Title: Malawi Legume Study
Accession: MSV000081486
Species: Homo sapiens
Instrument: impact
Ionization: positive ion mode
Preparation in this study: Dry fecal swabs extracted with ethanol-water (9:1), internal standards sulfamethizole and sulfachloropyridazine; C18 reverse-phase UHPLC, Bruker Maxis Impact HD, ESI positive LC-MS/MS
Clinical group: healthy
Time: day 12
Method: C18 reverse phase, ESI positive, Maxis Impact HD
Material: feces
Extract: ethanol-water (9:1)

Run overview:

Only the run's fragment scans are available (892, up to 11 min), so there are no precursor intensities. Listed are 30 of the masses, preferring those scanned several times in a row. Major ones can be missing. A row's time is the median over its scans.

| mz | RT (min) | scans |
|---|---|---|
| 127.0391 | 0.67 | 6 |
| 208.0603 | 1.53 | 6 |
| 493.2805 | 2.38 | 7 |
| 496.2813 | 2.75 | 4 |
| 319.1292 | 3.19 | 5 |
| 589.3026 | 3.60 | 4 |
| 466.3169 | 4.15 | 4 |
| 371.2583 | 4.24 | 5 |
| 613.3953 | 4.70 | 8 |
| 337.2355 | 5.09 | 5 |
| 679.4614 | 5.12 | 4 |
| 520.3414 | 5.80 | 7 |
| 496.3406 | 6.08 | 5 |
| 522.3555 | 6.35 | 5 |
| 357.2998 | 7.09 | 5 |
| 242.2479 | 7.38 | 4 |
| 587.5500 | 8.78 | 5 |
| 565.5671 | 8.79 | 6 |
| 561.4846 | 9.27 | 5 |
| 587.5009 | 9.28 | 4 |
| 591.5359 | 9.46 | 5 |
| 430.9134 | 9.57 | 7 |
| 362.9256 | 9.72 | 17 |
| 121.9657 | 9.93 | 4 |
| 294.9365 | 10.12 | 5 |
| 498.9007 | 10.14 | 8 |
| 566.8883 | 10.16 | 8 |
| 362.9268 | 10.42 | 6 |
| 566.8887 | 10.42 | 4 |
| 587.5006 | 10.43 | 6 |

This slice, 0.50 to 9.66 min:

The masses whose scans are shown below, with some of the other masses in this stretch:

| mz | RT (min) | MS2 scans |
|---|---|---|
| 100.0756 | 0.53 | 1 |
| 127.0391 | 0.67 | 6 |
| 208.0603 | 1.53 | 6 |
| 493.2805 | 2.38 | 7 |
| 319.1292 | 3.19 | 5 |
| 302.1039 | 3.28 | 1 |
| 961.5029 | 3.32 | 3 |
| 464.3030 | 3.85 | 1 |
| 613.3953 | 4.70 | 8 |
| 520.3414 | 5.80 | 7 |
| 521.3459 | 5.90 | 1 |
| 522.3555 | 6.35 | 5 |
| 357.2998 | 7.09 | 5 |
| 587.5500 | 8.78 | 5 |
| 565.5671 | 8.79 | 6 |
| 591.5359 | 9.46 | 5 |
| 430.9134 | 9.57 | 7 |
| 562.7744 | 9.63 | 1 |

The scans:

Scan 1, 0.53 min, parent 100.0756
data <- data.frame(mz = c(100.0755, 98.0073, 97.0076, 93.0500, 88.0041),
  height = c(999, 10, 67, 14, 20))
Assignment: Composition C5H10NO+; not identified further.

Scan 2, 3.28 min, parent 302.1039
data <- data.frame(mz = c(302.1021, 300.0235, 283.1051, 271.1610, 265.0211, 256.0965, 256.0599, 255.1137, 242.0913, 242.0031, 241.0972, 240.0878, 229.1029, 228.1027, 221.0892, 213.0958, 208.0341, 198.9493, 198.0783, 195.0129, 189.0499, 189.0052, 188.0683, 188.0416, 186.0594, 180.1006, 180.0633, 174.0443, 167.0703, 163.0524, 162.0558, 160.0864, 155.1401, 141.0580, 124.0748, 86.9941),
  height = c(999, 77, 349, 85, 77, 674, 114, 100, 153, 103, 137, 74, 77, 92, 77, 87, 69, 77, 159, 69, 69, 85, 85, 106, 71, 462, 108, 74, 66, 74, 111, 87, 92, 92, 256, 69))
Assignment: Tentative composition C16H16NO5+. This scan alone may not settle the call.

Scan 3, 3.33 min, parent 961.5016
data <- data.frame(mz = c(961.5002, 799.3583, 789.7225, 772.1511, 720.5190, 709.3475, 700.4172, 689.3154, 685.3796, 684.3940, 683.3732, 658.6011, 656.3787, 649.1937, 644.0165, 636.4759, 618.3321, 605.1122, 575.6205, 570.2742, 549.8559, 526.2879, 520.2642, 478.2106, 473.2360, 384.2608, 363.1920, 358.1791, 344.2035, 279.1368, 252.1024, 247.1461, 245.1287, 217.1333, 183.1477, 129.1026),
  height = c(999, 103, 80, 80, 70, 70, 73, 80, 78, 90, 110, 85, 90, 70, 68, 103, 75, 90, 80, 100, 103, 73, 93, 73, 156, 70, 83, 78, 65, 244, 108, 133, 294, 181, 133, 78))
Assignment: Tentative composition C49H69N8O12+. This scan alone may not settle the call. (p = 0.79).
Possible structures for C49H68N8O12 [M+H]+ (probability):
  CCC(C)C(NC(=O)C1CCCN1C(=O)C(CCC(=O)O)NC(=O)C(NC(=O)C(Cc1ccccc1)NC(=O)C1CCCN1C(=O)C(N)Cc1ccc(O)cc1)C(C)C)C(=O)N1CCCC1C(=O)O 0.09
  CCC(C)C(NC(=O)C1CCCN1C(=O)C(CCC(=O)N1CCCC1C(=O)O)NC(=O)C(NC(=O)C(Cc1ccccc1)NC(=O)C1CCCN1C(=O)C(N)Cc1ccc(O)cc1)C(C)C)C(=O)O (in silico) 0.03
  none of these 0.88

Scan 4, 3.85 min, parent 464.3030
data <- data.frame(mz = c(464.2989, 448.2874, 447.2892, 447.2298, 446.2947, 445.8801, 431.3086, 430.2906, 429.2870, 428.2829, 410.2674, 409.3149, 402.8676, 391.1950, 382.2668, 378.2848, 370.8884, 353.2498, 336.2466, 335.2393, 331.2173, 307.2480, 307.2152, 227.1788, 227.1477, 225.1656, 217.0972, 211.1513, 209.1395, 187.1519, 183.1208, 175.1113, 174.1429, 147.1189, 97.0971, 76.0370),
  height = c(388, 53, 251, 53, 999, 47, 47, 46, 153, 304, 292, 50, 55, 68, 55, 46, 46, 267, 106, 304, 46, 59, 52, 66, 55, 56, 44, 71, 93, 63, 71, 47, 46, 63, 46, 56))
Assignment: Composition C26H42NO6+; not identified further. This scan alone may not settle the call.

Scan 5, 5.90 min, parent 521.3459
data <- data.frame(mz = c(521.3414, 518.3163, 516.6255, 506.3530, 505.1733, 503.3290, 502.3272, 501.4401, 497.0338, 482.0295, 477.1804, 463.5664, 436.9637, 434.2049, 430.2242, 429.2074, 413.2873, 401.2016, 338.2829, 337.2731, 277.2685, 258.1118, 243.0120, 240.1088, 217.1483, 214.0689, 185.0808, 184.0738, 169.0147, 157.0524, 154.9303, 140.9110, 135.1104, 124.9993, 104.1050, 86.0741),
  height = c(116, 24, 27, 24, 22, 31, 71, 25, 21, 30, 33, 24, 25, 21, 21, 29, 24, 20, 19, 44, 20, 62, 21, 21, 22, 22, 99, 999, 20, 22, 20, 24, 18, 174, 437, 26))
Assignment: Likely formula C26H50NO7P ([M+H]+, ion C26H51NO7P+). What was isolated is the M+1 isotope of that ion. (p = 0.73)

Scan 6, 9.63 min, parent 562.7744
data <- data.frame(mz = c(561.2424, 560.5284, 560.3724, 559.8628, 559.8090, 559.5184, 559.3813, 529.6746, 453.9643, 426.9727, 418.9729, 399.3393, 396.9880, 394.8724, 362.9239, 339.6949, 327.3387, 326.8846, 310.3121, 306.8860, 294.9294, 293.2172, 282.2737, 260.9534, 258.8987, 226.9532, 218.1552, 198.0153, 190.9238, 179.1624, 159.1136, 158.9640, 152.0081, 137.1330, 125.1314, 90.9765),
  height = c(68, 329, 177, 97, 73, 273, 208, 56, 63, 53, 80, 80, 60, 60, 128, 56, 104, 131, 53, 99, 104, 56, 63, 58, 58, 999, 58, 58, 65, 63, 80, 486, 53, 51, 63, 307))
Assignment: Small ions: 137.1330 C10H17+, 125.1314 C9H17+.

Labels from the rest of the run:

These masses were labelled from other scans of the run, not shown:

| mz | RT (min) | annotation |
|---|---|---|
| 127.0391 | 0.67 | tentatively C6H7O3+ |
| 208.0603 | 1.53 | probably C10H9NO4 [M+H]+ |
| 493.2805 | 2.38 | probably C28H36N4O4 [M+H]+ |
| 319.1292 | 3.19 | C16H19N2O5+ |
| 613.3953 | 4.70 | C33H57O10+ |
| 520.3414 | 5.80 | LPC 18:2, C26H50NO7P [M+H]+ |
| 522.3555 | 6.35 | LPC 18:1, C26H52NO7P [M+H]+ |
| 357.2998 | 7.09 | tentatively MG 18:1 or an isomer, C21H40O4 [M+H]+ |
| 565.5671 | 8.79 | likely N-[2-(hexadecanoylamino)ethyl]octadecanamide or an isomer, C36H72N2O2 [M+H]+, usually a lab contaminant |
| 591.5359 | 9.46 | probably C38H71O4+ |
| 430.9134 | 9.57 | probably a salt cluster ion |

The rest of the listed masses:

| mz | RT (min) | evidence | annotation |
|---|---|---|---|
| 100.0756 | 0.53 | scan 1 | probably C5H10NO+ |
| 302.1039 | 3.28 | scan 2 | tentatively C16H16NO5+ |
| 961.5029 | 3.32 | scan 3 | tentatively C49H69N8O12+ |
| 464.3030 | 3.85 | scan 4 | probably C26H42NO6+ |
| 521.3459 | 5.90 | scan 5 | perhaps an isotope peak of C26H51NO7P+ |
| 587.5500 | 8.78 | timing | probably [M+Na]+ of the molecule that gives 565.5671 (likely N-[2-(hexadecanoylamino)ethyl]octadecanamide or an isomer), usually a lab contaminant |
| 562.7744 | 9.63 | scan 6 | unassigned |

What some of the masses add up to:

- At 8.79 min, 2 masses probably come from one molecule, likely N-[2-(hexadecanoylamino)ethyl]octadecanamide or an isomer (C36H72N2O2), usually a lab contaminant: 565.5671 [M+H]+ and 587.5500 [M+Na]+.